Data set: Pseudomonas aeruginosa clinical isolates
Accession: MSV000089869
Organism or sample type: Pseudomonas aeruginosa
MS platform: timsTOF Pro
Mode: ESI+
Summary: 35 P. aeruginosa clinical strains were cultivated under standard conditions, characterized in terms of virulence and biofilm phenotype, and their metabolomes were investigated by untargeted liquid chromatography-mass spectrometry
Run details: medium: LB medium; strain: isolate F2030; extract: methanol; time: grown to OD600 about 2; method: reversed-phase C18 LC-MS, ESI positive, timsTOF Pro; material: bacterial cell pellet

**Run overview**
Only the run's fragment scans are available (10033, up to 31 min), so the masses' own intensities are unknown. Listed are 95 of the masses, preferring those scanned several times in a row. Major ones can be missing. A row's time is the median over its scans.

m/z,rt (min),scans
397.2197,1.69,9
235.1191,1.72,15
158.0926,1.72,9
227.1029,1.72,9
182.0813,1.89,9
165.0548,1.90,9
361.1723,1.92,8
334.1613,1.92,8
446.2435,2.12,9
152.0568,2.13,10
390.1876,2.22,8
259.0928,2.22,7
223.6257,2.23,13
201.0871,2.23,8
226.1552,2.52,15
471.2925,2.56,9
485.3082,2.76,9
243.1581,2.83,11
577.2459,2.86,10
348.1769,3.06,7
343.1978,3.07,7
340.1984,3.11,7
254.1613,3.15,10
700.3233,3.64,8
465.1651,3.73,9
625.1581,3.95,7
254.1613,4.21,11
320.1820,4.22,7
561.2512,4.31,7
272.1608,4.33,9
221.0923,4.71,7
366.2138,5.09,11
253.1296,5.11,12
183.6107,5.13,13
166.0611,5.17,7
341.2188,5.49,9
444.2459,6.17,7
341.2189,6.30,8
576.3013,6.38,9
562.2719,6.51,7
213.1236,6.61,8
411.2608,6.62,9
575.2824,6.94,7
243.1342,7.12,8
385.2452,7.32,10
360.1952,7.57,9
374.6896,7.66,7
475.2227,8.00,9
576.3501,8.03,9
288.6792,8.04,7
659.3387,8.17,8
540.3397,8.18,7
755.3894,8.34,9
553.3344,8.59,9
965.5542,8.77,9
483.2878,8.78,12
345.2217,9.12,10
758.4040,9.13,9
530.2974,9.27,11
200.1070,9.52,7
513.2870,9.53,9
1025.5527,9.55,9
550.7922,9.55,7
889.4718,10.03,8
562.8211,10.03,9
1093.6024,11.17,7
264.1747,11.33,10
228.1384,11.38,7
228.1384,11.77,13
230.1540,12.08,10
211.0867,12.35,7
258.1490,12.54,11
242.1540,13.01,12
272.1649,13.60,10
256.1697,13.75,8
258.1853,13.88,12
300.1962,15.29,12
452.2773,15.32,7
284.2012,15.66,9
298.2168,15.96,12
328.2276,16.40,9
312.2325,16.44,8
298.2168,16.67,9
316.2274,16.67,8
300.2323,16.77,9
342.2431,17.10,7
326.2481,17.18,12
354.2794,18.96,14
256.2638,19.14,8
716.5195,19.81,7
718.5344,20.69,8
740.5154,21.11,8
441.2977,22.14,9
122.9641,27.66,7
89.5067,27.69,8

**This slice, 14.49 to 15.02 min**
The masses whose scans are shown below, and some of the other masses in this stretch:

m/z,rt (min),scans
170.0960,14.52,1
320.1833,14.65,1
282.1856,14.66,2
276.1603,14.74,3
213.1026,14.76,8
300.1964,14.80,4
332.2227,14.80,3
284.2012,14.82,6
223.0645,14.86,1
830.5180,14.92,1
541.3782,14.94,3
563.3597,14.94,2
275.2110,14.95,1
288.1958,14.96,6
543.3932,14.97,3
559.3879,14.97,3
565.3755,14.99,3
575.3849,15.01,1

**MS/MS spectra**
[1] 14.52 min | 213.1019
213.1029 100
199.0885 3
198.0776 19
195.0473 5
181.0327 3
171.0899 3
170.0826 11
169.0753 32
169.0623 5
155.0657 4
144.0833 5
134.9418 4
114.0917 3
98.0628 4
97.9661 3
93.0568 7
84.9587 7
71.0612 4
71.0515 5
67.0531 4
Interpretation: Ion formula C13H13N2O+; adduct and structure open. A better scan would help confirm this.

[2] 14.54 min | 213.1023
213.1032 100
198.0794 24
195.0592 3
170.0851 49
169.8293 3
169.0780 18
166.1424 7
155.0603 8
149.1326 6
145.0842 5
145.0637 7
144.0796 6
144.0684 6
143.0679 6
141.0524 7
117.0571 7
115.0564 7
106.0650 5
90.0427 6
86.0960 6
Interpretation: Ion formula C13H13N2O+; adduct and structure open. A better scan would help confirm this.

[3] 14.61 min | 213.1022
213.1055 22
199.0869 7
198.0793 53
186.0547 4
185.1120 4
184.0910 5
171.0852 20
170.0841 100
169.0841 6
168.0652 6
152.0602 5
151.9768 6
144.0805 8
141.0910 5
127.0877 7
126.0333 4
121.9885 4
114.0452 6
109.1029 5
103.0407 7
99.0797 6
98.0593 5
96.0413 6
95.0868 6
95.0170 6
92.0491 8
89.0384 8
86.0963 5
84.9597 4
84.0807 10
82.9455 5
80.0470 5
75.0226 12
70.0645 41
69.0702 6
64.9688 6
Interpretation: C13H13N2O+; most likely C13H12N2O as [M+H]+. No structure assigned. Confidence 0.91.
Fragment ions: 199.0869 = C12H11N2O+ loss of CH2; 198.0793 = C12H10N2O+•; 170.0841 = C11H10N2+•; 144.0805 = C10H10N+ loss of C3H3NO; 98.0593 = C5H8NO+; 92.0491 = C6H6N+; 89.0384 = C7H5+; 70.0645 = C4H8N+; 69.0702 = C5H9+
Chance of each structure for C13H12N2O [M+H]+: Harmine, COc1ccc2c(c1)[nH]c1c(C)nccc12: 0.25; 6-Methoxyharman, COc1ccc2[nH]c3c(C)nccc3c2c1: 0.06; 7-methoxy-1-methyl-2H-pyrido[3,4-b]indole, COc1ccc2c3cc[nH]c(C)c-3nc2c1: 0.05; none of these: 0.64

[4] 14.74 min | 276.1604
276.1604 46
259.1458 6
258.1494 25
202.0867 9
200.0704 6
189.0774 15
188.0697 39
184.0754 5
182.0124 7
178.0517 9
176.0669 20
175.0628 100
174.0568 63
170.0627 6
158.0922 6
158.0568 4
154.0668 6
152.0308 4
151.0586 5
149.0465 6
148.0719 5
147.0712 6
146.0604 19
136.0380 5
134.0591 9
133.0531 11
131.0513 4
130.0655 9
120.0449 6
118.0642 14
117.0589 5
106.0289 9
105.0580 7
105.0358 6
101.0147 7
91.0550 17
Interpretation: C16H22NO3+; most likely C16H21NO3 as [M+H]+. No structure assigned. Confidence 0.79. Likely class: Quinolines and derivatives.
Fragment ions: 276.1604 = C16H22NO3+ precursor; 258.1494 = C16H20NO2+ loss of H2O; 202.0867 = C12H12NO2+ loss of C4H10O; 188.0697 = C11H10NO2+ loss of C5H12O; 175.0628 = C10H9NO2+•; 146.0604 = C9H8NO+; 134.0591 = C8H8NO+; 133.0531 = C8H7NO+•; 130.0655 = C9H8N+; 120.0449 = C7H6NO+; 118.0642 = C8H8N+; 106.0289 = C6H4NO+; 91.0550 = C7H7+
Chance of each structure for C16H21NO3 [M+H]+: 3-hydroxy-2-(7-hydroxyheptyl)-1H-quinolin-4-one, OCCCCCCCc1nc2ccccc2c(O)c1O (in silico): 0.05; CCCC(O)CCCc1nc2ccccc2c(O)c1O (in silico): 0.05; none of these: 0.90

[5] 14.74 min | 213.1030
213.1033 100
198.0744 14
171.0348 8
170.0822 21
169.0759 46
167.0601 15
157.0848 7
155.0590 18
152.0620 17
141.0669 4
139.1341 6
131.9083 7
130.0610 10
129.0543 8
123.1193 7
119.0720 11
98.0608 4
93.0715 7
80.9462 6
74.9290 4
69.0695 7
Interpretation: C13H13N2O+; most likely C13H12N2O as [M+H]+. No structure assigned.

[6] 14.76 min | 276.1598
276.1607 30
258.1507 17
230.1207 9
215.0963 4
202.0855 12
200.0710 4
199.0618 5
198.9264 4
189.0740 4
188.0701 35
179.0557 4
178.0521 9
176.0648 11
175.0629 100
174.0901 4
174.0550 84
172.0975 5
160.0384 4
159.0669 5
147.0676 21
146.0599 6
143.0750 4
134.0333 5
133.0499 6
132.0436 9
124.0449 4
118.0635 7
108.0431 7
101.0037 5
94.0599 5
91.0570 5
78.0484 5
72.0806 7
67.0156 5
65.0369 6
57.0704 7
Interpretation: C16H22NO3+; most likely C16H21NO3 as [M+H]+. No structure assigned. Confidence 0.90. Likely class: Quinolines and derivatives.
Fragment ions: 276.1607 = C16H22NO3+ precursor; 202.0855 = C12H12NO2+ loss of C4H10O; 188.0701 = C11H10NO2+ loss of C5H12O; 175.0629 = C10H9NO2+•; 174.0550 = C10H8NO2+; 172.0975 = C8H14NO3+; 160.0384 = C9H6NO2+; 147.0676 = C9H9NO+•; 146.0599 = C9H8NO+; 132.0436 = C8H6NO+; 72.0806 = C4H10N+; 57.0704 = C4H9+
Chance of each structure for C16H21NO3 [M+H]+: 3-hydroxy-2-(7-hydroxyheptyl)-1H-quinolin-4-one, OCCCCCCCc1nc2ccccc2c(O)c1O (in silico): 0.11; CCCC(O)CCCc1nc2ccccc2c(O)c1O (in silico): 0.04; none of these: 0.85

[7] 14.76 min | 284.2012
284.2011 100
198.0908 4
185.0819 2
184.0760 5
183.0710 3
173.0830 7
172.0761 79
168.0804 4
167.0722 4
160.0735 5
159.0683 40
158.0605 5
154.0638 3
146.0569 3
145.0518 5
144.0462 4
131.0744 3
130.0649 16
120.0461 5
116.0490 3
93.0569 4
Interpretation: C19H26NO+; most likely C19H25NO as [M+H]+. No structure assigned. Confidence 0.95. Likely class: Quinolines and derivatives.
Fragment ions: 284.2011 = C19H26NO+ precursor; 198.0908 = C13H12NO+ loss of C6H14; 184.0760 = C12H10NO+; 172.0761 = C11H10NO+; 168.0804 = C12H10N+; 159.0683 = C10H9NO+•; 158.0605 = C10H8NO+; 130.0649 = C9H8N+; 116.0490 = C8H6N+
Chance of each structure for C19H25NO [M+H]+: CCCCCCCCC=Cc1cc(=O)c2ccccc2[nH]1 (in silico): 0.13; none of these: 0.87

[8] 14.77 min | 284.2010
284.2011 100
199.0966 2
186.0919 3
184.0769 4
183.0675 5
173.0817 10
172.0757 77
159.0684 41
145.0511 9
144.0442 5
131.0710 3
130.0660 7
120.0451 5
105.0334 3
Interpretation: C19H26NO+; most likely C19H25NO as [M+H]+. No structure assigned. Confidence 0.96. Likely class: Quinolines and derivatives.
Fragment ions: 284.2011 = C19H26NO+ precursor; 172.0757 = C11H10NO+; 159.0684 = C10H9NO+•; 144.0442 = C9H6NO+; 130.0660 = C9H8N+; 120.0451 = C7H6NO+
Chance of each structure for C19H25NO [M+H]+: CCCCCCCCC=Cc1cc(=O)c2ccccc2[nH]1 (in silico): 0.13; none of these: 0.87

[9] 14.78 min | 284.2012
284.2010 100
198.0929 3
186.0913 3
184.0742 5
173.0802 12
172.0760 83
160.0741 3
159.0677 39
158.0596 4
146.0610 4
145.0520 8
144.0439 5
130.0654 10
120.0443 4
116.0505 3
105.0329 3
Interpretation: C19H26NO+; most likely C19H25NO as [M+H]+. No structure assigned. Confidence 0.96. Likely class: Quinolines and derivatives.
Fragment ions: 284.2010 = C19H26NO+ precursor; 172.0760 = C11H10NO+; 159.0677 = C10H9NO+•; 158.0596 = C10H8NO+; 146.0610 = C9H8NO+; 144.0439 = C9H6NO+; 130.0654 = C9H8N+; 120.0443 = C7H6NO+
Chance of each structure for C19H25NO [M+H]+: CCCCCCCCC=Cc1cc(=O)c2ccccc2[nH]1 (in silico): 0.13; none of these: 0.87

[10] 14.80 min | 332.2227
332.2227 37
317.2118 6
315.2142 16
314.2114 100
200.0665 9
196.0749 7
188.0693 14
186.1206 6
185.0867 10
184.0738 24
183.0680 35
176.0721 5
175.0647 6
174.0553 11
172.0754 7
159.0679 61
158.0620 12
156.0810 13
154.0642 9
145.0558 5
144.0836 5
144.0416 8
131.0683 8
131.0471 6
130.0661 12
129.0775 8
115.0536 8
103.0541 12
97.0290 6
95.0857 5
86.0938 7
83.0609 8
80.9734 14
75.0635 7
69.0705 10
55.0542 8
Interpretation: Ion formula C20H30NO3+; adduct and structure open. Confidence 0.92.
Fragment ions: 332.2227 = C20H30NO3+ precursor; 314.2114 = C20H28NO2+ loss of H2O; 174.0553 = C10H8NO2+; 172.0754 = C11H10NO+; 159.0679 = C10H9NO+•; 156.0810 = C11H10N+; 130.0661 = C9H8N+; 115.0536 = C9H7+; 103.0541 = C8H7+; 97.0290 = C5H5O2+; 95.0857 = C7H11+; 69.0705 = C5H9+; 55.0542 = C4H7+

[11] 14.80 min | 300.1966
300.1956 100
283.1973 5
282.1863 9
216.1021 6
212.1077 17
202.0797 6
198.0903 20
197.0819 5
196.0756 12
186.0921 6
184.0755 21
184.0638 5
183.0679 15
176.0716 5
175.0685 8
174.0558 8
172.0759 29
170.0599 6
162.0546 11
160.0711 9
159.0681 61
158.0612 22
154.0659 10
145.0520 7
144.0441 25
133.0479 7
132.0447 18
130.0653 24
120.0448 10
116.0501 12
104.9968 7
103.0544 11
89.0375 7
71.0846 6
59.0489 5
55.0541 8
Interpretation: Formula only (level 4): C19H25NO2, [M+H]+.
Fragment ions: 300.1956 = C19H26NO2+ precursor; 282.1863 = C19H24NO+ loss of H2O; 216.1021 = C13H14NO2+ loss of C6H12; 212.1077 = C14H14NO+ loss of C5H12O; 186.0921 = C12H12NO+; 184.0755 = C12H10NO+; 183.0679 = C12H9NO+•; 176.0716 = C10H10NO2+; 174.0558 = C10H8NO2+; 172.0759 = C11H10NO+; 170.0599 = C11H8NO+; 162.0546 = C9H8NO2+; 159.0681 = C10H9NO+•; 154.0659 = C11H8N+; 145.0520 = C9H7NO+•; 144.0441 = C9H6NO+; 132.0447 = C8H6NO+; 130.0653 = C9H8N+; 120.0448 = C7H6NO+; 116.0501 = C8H6N+; 103.0544 = C8H7+; 59.0489 = C3H7O+; 55.0541 = C4H7+

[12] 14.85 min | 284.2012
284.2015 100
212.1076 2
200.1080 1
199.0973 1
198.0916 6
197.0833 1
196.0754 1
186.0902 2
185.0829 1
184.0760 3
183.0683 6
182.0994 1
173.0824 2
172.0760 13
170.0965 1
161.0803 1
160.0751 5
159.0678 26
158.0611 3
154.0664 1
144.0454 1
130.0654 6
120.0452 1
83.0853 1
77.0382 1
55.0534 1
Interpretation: C19H26NO+; most likely C19H25NO as [M+H]+. No structure assigned. Confidence 0.86. Likely class: Quinolines and derivatives.
Fragment ions: 284.2015 = C19H26NO+ precursor; 212.1076 = C14H14NO+ loss of C5H12; 200.1080 = C13H14NO+ loss of C6H12; 198.0916 = C13H12NO+ loss of C6H14; 184.0760 = C12H10NO+; 172.0760 = C11H10NO+; 170.0965 = C12H12N+; 160.0751 = C10H10NO+; 159.0678 = C10H9NO+•; 158.0611 = C10H8NO+; 130.0654 = C9H8N+; 120.0452 = C7H6NO+; 83.0853 = C6H11+
Chance of each structure for C19H25NO [M+H]+: CCCCCCCC=CCc1cc(=O)c2ccccc2[nH]1 (in silico): 0.10; none of these: 0.90

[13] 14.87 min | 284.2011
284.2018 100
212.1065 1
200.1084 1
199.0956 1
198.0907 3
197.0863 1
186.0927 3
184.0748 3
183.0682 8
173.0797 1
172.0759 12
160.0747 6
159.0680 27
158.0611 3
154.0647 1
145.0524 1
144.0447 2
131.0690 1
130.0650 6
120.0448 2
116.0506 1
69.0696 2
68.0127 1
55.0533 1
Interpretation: C19H26NO+; most likely C19H25NO as [M+H]+. No structure assigned. Confidence 0.97. Likely class: Quinolines and derivatives.
Fragment ions: 284.2018 = C19H26NO+ precursor; 198.0907 = C13H12NO+ loss of C6H14; 172.0759 = C11H10NO+; 159.0680 = C10H9NO+•; 158.0611 = C10H8NO+; 144.0447 = C9H6NO+; 130.0650 = C9H8N+; 120.0448 = C7H6NO+; 69.0696 = C5H9+; 68.0127 = C3H2NO+; 55.0533 = C4H7+

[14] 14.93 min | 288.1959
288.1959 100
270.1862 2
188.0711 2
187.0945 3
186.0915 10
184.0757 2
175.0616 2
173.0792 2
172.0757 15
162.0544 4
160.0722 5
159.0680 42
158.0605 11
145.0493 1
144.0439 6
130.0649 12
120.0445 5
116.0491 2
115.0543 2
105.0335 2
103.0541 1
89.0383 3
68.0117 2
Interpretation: Ion formula C18H26NO2+; adduct and structure open. Confidence 1.00. Likely class: Quinolines and derivatives.
Fragment ions: 288.1959 = C18H26NO2+ precursor; 270.1862 = C18H24NO+ loss of H2O; 186.0915 = C12H12NO+; 172.0757 = C11H10NO+; 162.0544 = C9H8NO2+; 159.0680 = C10H9NO+•; 158.0605 = C10H8NO+; 144.0439 = C9H6NO+; 130.0649 = C9H8N+; 120.0445 = C7H6NO+; 116.0491 = C8H6N+; 115.0543 = C9H7+; 89.0383 = C7H5+

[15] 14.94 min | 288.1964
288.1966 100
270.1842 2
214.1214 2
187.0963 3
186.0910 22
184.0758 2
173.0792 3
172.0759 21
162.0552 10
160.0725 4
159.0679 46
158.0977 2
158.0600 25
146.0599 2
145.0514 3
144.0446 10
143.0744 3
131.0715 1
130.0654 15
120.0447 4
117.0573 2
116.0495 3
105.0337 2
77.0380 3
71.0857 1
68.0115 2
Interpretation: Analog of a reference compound (CCCCCCCCCc1c(C)c(O)c2ccccc2[n+]1[O-]); mass difference -14.0157, -CH2. Likely C18H25NO2, observed as [M+H]+. The link is tentative.
Fragment ions: 288.1966 = C18H26NO2+ precursor; 186.0910 = C12H12NO+; 172.0759 = C11H10NO+; 162.0552 = C9H8NO2+; 159.0679 = C10H9NO+•; 158.0600 = C10H8NO+; 146.0599 = C9H8NO+; 144.0446 = C9H6NO+; 130.0654 = C9H8N+; 120.0447 = C7H6NO+; 116.0495 = C8H6N+

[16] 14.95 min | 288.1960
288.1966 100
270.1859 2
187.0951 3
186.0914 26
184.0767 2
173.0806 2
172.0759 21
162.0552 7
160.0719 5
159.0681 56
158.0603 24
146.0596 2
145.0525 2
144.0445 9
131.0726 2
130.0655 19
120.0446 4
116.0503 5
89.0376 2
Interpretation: Ion formula C18H26NO2+; adduct and structure open. Confidence 1.00. Likely class: Quinolines and derivatives.
Fragment ions: 288.1966 = C18H26NO2+ precursor; 186.0914 = C12H12NO+; 172.0759 = C11H10NO+; 162.0552 = C9H8NO2+; 159.0681 = C10H9NO+•; 158.0603 = C10H8NO+; 146.0596 = C9H8NO+; 144.0445 = C9H6NO+; 130.0655 = C9H8N+; 120.0446 = C7H6NO+; 116.0503 = C8H6N+

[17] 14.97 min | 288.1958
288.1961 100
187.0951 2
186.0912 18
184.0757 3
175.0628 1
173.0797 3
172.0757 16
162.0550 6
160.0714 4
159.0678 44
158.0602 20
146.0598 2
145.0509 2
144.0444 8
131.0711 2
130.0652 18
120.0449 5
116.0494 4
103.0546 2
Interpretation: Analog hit: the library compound | CCCCCCCCCc1c(C)c(O)c2ccccc2[n+]1[O-] | [M+H]+ | delta -14.0157 | -CH2. Ion C18H26NO2+, neutral C18H25NO2. Likely change: one CH2 fewer (demethylated form or lower homolog). The link is tentative.
Fragment ions: 288.1961 = C18H26NO2+ precursor; 186.0912 = C12H12NO+; 172.0757 = C11H10NO+; 162.0550 = C9H8NO2+; 159.0678 = C10H9NO+•; 158.0602 = C10H8NO+; 146.0598 = C9H8NO+; 144.0444 = C9H6NO+; 130.0652 = C9H8N+; 120.0449 = C7H6NO+; 116.0494 = C8H6N+

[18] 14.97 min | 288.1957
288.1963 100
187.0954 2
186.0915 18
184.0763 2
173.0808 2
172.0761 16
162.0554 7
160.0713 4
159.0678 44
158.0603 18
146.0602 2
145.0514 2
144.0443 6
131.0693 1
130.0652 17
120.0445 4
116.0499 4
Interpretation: Level 3: related to the [M+H]+ ion of 2-Nonylquinolin-4(1h)-One, CCCCCCCCCc1cc(=O)c2ccccc2[nH]1, with +O (+15.9949 Da). Ion C18H26NO2+, neutral C18H25NO2. Reads as an extra oxygen (hydroxylated or oxidized form). The link is tentative.
Fragment ions: 288.1963 = C18H26NO2+ precursor; 186.0915 = C12H12NO+; 172.0761 = C11H10NO+; 162.0554 = C9H8NO2+; 159.0678 = C10H9NO+•; 158.0603 = C10H8NO+; 146.0602 = C9H8NO+; 144.0443 = C9H6NO+; 130.0652 = C9H8N+; 120.0445 = C7H6NO+; 116.0499 = C8H6N+

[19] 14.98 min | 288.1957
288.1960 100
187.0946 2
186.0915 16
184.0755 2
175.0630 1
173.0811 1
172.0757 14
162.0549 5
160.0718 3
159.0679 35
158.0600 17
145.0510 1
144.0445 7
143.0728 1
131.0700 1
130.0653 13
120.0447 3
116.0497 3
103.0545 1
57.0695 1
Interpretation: Ion formula C18H26NO2+; adduct and structure open. Confidence 1.00. Likely class: Quinolines and derivatives.
Fragment ions: 288.1960 = C18H26NO2+ precursor; 186.0915 = C12H12NO+; 172.0757 = C11H10NO+; 162.0549 = C9H8NO2+; 159.0679 = C10H9NO+•; 158.0600 = C10H8NO+; 144.0445 = C9H6NO+; 130.0653 = C9H8N+; 120.0447 = C7H6NO+; 116.0497 = C8H6N+

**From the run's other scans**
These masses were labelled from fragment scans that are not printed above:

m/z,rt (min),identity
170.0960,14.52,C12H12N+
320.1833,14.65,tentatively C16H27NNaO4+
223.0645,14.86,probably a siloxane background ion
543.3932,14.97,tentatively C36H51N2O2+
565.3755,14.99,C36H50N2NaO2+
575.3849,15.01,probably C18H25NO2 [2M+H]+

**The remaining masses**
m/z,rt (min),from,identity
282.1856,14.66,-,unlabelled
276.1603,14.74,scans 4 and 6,probably C16H21NO3 [M+H]+
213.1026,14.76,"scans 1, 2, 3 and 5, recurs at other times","probably C13H12N2O [M+H]+ (perhaps background, or a peak's tail)"
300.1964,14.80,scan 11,probably C19H25NO2 [M+H]+
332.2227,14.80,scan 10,C20H30NO3+
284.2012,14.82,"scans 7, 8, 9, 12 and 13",probably C19H25NO [M+H]+
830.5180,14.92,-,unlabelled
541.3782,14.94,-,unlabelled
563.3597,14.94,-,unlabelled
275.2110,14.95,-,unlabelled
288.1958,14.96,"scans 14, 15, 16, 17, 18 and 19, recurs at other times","probably C18H25NO2 [M+H]+ (perhaps background, or a peak's tail)"
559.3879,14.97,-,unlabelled